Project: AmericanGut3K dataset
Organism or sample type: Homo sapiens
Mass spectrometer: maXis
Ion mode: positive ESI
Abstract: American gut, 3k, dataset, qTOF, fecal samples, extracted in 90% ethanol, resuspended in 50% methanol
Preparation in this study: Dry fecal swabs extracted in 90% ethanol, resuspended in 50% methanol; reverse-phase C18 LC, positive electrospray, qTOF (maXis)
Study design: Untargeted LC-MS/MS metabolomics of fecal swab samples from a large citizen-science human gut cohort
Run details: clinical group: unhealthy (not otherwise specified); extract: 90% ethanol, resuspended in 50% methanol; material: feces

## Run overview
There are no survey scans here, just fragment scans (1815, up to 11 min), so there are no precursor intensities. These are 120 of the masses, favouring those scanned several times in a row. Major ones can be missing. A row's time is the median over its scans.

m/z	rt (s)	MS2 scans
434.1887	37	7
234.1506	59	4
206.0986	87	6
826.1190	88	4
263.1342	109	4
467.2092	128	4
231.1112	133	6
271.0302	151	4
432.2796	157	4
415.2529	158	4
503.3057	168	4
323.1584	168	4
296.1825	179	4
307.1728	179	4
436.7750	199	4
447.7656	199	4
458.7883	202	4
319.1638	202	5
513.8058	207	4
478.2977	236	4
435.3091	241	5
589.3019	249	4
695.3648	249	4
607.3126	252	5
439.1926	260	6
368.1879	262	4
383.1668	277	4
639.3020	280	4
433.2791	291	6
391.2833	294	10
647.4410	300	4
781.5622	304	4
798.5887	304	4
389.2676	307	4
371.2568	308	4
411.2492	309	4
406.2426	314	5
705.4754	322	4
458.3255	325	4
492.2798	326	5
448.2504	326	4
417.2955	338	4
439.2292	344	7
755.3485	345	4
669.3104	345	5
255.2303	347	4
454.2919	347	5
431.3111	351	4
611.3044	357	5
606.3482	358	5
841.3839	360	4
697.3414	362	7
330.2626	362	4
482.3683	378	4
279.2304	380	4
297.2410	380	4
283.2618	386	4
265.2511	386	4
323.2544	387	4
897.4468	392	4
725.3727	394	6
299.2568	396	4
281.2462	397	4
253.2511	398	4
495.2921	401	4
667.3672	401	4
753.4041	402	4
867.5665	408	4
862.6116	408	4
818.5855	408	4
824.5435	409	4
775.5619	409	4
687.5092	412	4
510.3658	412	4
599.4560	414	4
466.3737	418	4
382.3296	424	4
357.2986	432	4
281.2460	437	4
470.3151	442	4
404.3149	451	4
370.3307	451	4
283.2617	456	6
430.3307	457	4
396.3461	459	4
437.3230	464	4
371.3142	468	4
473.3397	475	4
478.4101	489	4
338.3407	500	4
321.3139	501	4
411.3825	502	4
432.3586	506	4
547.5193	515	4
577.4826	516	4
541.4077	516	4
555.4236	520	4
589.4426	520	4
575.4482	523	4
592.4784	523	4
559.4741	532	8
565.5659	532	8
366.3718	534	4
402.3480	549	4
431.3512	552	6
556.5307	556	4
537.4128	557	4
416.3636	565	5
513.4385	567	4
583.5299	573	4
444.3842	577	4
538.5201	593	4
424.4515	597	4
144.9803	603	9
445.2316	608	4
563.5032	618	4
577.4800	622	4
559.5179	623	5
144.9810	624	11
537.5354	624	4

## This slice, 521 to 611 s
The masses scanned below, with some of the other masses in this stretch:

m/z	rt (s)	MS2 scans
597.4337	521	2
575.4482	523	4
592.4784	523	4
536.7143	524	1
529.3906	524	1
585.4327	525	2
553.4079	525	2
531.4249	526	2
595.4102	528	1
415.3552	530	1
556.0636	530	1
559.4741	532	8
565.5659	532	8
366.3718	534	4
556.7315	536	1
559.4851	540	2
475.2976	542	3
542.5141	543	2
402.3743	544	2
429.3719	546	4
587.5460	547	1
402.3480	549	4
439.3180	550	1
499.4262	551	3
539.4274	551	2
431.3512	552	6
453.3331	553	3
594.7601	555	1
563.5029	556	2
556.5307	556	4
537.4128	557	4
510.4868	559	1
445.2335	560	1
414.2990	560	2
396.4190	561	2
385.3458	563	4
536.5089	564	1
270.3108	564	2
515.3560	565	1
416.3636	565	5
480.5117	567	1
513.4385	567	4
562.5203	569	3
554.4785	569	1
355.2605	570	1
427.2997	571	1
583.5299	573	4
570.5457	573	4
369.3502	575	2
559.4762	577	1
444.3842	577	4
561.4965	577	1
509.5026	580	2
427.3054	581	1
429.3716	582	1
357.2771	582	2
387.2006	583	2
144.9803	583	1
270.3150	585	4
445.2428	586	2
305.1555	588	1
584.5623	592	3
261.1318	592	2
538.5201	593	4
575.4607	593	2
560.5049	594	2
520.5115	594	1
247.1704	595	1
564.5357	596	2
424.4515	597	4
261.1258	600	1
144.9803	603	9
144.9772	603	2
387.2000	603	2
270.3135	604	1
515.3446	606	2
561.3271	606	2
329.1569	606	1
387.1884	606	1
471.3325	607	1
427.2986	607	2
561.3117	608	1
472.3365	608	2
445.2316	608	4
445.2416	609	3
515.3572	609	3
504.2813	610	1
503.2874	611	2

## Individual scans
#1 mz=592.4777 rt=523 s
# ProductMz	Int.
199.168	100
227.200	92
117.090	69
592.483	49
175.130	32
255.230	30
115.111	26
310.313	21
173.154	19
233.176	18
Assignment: Tentative composition C32H66NO8+. This ion alone may not settle the call.
Peak assignments: 255.230 = C16H31O2+; 227.200 = C14H27O2+; 199.168 = C12H23O2+; 175.130 = C9H19O3+; 173.154 = C10H21O2+; 117.090 = C6H13O2+; 115.111 = C7H15O+

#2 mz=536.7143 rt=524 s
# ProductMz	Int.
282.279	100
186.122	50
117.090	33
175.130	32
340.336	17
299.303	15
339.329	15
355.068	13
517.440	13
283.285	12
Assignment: Not annotated.

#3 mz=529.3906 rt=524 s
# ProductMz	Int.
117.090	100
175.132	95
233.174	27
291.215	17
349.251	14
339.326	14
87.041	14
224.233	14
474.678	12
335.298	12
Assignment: Tentative composition C33H53O5+. This scan alone may not settle the call.
Peak assignments: 339.326 = C22H43O2+; 291.215 = C15H31O5+; 233.174 = C12H25O4+; 175.132 = C9H19O3+; 117.090 = C6H13O2+

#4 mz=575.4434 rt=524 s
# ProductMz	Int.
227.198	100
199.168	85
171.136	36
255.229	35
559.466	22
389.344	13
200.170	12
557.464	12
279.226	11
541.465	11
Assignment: Tentative composition C32H63O8+. This scan alone may not settle the call.
Peak assignments: 279.226 = C18H31O2+; 255.229 = C16H31O2+; 227.198 = C14H27O2+; 199.168 = C12H23O2+; 171.136 = C10H19O2+
Ranked candidates for C32H62O8 [M+H]+: CCCCCCCCCCCC(=O)OCCOCCOCCOCCOCCOC(=O)CCCCCCCCC, p=11%; 1-(O-Glucopyranosyl)-3-keto-25R-hexacosanol, CC(O)CCCCCCCCCCCCCCCCCCCCCC(=O)CCOC1OC(CO)C(O)C(O)C1O, p=5%; other, p=84%

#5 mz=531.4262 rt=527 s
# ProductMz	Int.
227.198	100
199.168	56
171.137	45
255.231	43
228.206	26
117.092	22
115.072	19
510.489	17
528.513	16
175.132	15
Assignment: Ion formula C30H59O7+; adduct and structure open. This scan alone may not settle the call.
Peak assignments: 255.231 = C16H31O2+; 227.198 = C14H27O2+; 199.168 = C12H23O2+; 175.132 = C9H19O3+; 171.137 = C10H19O2+

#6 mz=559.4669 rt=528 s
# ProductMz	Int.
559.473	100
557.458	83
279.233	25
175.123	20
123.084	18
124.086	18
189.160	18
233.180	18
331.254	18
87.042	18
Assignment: Tentative composition C36H63O4+. This scan alone may not settle the call.

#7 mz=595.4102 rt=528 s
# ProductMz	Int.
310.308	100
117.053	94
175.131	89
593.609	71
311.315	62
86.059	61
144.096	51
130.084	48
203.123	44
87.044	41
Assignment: Tentative composition C36H60KO4+. This ion alone may not settle the call. Some main peaks are unassigned, so the spectrum may be mixed.

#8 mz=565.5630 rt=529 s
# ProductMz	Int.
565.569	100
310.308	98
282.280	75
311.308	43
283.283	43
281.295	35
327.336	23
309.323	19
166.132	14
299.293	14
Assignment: Unassigned.

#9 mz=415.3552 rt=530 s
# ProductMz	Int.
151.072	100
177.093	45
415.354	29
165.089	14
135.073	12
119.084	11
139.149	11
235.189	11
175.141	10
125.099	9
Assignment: Tentative composition C28H47O2+.
Peak assignments: 415.354 = precursor; 165.089 = C10H13O2+; 151.072 = C9H11O2+; 119.084 = C9H11+
Ranked candidates for C28H46O2 [M+H]+: CC(C)=CCCC(C)CCCC(C)CCCC1(C)CCc2cc(O)c(C)c(C)c2O1, p=14%; CC(=CCCC1(C)CCc2cc(O)c(C)c(C)c2O1)CCCC(C)CCCC(C)C, p=7%; CC(C)=CCCC(C)CCCC(C)CCCC1(C)CCc2c(C)c(O)cc(C)c2O1, p=7%; CC(=CCCC(C)CCCC1(C)CCc2cc(O)c(C)c(C)c2O1)CCCC(C)C, p=6%; CC(=CCCC1(C)CCc2c(C)c(O)cc(C)c2O1)CCCC(C)CCCC(C)C, p=6%; other, p=60%

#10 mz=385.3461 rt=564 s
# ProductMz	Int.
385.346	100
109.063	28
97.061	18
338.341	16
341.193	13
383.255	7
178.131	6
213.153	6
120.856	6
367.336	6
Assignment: Tentative composition C27H45O+.

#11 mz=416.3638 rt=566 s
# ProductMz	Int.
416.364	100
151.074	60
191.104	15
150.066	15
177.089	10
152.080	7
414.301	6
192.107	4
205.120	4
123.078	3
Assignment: Tentative formulas, best first: C26H46N3O+, score 0.11.

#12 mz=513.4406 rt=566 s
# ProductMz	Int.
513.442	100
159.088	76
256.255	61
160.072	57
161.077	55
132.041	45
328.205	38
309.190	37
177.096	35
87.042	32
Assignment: Tentative composition C33H57N2O2+. This scan alone may not settle the call. Some main peaks are unassigned, so the spectrum may be mixed.

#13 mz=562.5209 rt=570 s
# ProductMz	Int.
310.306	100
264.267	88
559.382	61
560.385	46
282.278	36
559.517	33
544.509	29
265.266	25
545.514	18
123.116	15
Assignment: Tentatively the lipid Cer 36:3;O2 (C36H67NO3, [M+H]+).
Peak assignments: 310.306 = C20H40NO+; 282.278 = C18H36NO+; 264.267 = C18H34N+; 123.116 = C9H15+

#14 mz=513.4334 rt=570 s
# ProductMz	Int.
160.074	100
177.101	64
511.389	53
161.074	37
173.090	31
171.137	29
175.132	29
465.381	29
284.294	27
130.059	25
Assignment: [M+H]+ of C33H56N2O2; a weak lead is N-[2-(5-hydroxy-1H-indol-3-yl)ethyl]tricosanamide, CCCCCCCCCCCCCCCCCCCCCCC(=O)NCCc1c[nH]c2ccc(O)cc12 or something close to it. Class: Indoles and derivatives. This scan alone may not settle the call.
Peak assignments: 465.381 = C31H49N2O+; 284.294 = C18H38NO+; 177.101 = C10H13N2O+; 171.137 = C10H19O2+; 160.074 = C10H10NO+
Ranked candidates for C33H56N2O2 [M+H]+: N-[2-(5-hydroxy-1H-indol-3-yl)ethyl]tricosanamide, CCCCCCCCCCCCCCCCCCCCCCC(=O)NCCc1c[nH]c2ccc(O)cc12, p=35%; other, p=65%

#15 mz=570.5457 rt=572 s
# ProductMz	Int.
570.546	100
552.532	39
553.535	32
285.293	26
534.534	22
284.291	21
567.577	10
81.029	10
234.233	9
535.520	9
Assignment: Tentatively the lipid Cer 35:0;O3 (C35H71NO4, [M+H]+).

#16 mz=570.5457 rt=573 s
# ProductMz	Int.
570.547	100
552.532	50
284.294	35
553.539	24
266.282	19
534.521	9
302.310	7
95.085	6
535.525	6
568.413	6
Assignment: Tentative formulas, best first: C35H72NO4+, score 0.94. The first would be C35H71NO4 as [M+H]+. Assuming C35H72NO4+: fragment formulas: 552.532 C35H70NO3+, 534.521 C35H68NO2+, 284.294 C18H38NO+, 266.282 C18H36N+, 95.085 C7H11+. Neutral losses: H2O to 552.532, 2 H2O to 534.521.

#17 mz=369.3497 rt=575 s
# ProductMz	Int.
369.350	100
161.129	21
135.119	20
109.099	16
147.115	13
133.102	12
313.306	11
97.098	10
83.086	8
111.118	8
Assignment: Tentative composition C27H45+. May be an in-source fragment.

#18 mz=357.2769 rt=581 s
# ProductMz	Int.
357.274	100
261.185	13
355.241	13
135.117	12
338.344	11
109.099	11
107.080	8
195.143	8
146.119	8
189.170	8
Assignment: Ion formula C24H37O2+; adduct and structure open. This scan alone may not settle the call.

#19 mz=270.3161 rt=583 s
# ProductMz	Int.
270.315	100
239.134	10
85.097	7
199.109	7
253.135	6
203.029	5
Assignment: Tentative composition C18H40N+.

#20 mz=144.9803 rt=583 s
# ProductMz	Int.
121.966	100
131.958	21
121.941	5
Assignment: Tentative composition C2H7ClO3P+. This scan alone may not settle the call. Some main peaks are unassigned, so the spectrum may be mixed.

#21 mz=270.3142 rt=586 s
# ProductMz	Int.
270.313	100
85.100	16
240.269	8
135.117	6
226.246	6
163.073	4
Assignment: Ion formula C18H40N+; adduct and structure open.

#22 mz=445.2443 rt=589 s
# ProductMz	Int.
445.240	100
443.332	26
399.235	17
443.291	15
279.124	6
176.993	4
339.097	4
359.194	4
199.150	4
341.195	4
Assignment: Neutral losses: CH2O2 to 399.235.

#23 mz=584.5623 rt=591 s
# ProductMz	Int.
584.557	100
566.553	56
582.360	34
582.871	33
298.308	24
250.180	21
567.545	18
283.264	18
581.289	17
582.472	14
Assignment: Ion formula C36H74NO4+; adduct and structure open. This scan alone may not settle the call.

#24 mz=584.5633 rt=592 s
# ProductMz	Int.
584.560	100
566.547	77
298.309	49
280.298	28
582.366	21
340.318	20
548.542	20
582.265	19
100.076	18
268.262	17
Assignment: Tentative composition C36H74NO4+.

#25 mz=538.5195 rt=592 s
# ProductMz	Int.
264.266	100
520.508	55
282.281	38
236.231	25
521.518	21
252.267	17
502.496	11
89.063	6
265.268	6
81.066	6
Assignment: C34H68NO3+; most likely C34H67NO3 as [M+H]+. No structure assigned. Class: Sphingolipids.
Peak assignments: 520.508 = C34H66NO2+ (H2O lost); 502.496 = C34H64NO+ (2 H2O lost); 264.266 = C18H34N+; 252.267 = C17H34N+

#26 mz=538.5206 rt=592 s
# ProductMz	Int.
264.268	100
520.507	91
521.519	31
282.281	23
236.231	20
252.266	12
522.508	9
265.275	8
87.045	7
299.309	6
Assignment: C34H68NO3+; most likely C34H67NO3 as [M+H]+. No structure assigned. This scan alone may not settle the call.
Peak assignments: 520.507 = C34H66NO2+ (H2O lost); 264.268 = C18H34N+; 252.266 = C17H34N+

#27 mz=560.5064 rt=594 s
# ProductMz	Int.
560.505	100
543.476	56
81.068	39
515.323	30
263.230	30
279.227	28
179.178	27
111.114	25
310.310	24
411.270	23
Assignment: Appears at about the same time as scan 25, and together they fit one molecule, C34H67NO3, as [M+H]+ there and [M+Na]+ here. Going by this scan only: Tentative composition C36H66NO3+. This scan alone may not settle the call.

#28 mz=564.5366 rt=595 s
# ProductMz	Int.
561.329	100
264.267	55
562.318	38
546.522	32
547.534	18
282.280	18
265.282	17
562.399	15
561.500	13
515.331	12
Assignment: Ion formula C36H70NO3+; adduct and structure open. This scan alone may not settle the call. Some main peaks are unassigned, so the spectrum may be mixed.

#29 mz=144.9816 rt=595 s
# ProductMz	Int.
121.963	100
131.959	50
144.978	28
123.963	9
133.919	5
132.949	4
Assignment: Reads as inorganic or metal-containing ion.

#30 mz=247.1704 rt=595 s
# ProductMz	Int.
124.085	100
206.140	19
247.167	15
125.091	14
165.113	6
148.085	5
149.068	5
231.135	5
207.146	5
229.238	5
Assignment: Tentative composition C16H23O2+. This scan alone may not settle the call. Some main peaks are unassigned, so the spectrum may be mixed.

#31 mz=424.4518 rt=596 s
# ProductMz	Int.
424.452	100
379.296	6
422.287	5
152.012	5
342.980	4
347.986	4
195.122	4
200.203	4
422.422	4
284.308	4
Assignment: Tentative composition C28H58NO+. This scan alone may not settle the call.

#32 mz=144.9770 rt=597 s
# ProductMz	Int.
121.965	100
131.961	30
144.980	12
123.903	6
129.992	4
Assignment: Reads as inorganic or metal-containing ion. This scan alone may not settle the call.

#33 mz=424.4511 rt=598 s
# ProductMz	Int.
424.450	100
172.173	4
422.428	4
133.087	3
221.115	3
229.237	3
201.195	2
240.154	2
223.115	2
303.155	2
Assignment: Tentative composition C28H58NO+. This scan alone may not settle the call.

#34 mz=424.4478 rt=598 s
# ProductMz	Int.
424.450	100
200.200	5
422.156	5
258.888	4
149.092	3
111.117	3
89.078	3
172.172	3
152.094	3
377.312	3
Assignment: Tentative composition C28H58NO+. This scan alone may not settle the call.

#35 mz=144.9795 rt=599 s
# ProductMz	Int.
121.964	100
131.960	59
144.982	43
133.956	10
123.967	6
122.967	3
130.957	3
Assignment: Ion formula C2H7ClO3P+; adduct and structure open. This scan alone may not settle the call. Some main peaks are unassigned, so the spectrum may be mixed.

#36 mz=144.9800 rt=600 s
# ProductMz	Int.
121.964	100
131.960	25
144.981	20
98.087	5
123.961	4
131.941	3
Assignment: Ion formula C2H7ClO3P+; adduct and structure open. This scan alone may not settle the call. Some main peaks are unassigned, so the spectrum may be mixed.

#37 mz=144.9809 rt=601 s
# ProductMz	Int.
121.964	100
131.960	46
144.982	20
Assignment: Reads as inorganic or metal-containing ion.

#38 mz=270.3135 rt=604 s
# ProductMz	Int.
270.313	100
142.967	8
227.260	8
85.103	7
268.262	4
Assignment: Tentative composition C18H40N+.

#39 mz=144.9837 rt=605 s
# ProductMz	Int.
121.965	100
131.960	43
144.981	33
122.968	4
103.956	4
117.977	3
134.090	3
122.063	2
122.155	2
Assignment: Ion formula C5H2N2NaS+; adduct and structure open. This scan alone may not settle the call. Some main peaks are unassigned, so the spectrum may be mixed.

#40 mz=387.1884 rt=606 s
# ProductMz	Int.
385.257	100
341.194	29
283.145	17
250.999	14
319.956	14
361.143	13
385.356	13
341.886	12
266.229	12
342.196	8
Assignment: Tentative composition C21H27N2O5+. This scan alone may not settle the call.

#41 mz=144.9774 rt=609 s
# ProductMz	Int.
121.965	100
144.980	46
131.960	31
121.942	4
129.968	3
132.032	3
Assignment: Reads as inorganic or metal-containing ion. This scan alone may not settle the call.

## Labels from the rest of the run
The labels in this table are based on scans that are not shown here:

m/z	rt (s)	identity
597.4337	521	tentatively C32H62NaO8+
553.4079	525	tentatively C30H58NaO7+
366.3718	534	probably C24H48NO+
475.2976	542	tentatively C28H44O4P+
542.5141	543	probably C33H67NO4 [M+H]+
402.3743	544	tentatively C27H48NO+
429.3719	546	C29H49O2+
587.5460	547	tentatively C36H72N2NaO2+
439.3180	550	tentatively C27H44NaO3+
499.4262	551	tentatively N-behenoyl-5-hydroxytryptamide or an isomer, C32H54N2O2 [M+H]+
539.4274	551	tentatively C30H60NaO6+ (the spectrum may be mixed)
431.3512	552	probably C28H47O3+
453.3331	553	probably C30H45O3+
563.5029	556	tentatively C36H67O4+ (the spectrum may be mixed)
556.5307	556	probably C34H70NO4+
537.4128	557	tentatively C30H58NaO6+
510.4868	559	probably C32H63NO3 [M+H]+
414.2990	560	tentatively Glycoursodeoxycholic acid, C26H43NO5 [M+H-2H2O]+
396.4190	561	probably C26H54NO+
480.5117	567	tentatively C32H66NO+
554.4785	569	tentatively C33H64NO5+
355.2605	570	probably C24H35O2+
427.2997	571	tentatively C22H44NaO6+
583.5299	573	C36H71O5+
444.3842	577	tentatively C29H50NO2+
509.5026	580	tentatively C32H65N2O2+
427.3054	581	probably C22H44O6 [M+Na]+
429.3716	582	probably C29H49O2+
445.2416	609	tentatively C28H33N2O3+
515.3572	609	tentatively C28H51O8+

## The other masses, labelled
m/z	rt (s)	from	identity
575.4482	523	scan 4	tentatively C32H63O8+
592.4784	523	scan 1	tentatively C32H66NO8+
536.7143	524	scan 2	not assigned
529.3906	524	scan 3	tentatively C33H53O5+
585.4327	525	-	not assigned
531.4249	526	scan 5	probably C30H59O7+
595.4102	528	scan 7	tentatively C36H60KO4+ (the spectrum may be mixed)
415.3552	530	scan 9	tentatively C28H47O2+
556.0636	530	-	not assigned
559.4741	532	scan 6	tentatively C36H63O4+
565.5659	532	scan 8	not assigned
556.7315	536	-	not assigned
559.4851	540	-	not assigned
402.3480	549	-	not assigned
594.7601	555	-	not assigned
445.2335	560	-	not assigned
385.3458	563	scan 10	tentatively C27H45O+
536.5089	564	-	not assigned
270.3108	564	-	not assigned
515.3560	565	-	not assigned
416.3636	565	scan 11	not assigned
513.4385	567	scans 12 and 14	tentatively N-[2-(5-hydroxy-1H-indol-3-yl)ethyl]tricosanamide or an isomer, C33H56N2O2 [M+H]+
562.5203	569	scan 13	tentatively Cer 36:3;O2, C36H67NO3 [M+H]+
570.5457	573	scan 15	tentatively Cer 35:0;O3, C35H71NO4 [M+H]+
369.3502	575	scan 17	tentatively C27H45+
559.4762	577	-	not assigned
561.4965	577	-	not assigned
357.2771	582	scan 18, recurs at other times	probably C24H37O2+ (perhaps background, or a peak's tail)
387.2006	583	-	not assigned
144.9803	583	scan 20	tentatively C2H7ClO3P+ (the spectrum may be mixed)
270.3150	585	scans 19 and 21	tentatively C18H40N+
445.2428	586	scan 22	not assigned
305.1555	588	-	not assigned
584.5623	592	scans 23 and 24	probably C36H74NO4+
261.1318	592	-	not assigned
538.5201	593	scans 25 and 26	probably C34H67NO3 [M+H]+
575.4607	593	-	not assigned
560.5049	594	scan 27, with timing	tentatively C36H66NO3+, though it may just be [M+Na]+ of the molecule that gives 538.5201 (C34H67NO3)
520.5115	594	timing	probably [M+H-H2O]+ of the molecule that gives 538.5201 (C34H67NO3)
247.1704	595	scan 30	tentatively C16H23O2+ (the spectrum may be mixed)
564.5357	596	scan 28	probably C36H70NO3+ (the spectrum may be mixed)
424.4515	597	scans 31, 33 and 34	tentatively C28H58NO+
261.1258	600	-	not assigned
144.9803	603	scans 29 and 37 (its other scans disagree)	probably an inorganic or metal-containing ion
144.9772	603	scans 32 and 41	probably an inorganic or metal-containing ion
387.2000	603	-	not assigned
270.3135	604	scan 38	tentatively C18H40N+
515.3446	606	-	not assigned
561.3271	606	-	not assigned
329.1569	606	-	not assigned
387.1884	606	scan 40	tentatively C21H27N2O5+
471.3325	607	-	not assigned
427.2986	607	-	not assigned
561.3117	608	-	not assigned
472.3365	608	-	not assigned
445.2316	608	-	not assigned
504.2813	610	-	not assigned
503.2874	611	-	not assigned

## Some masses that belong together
- At 593 s, 2 masses probably come from one molecule, C34H67NO3: 538.5201 [M+H]+ and 520.5115 [M+H-H2O]+.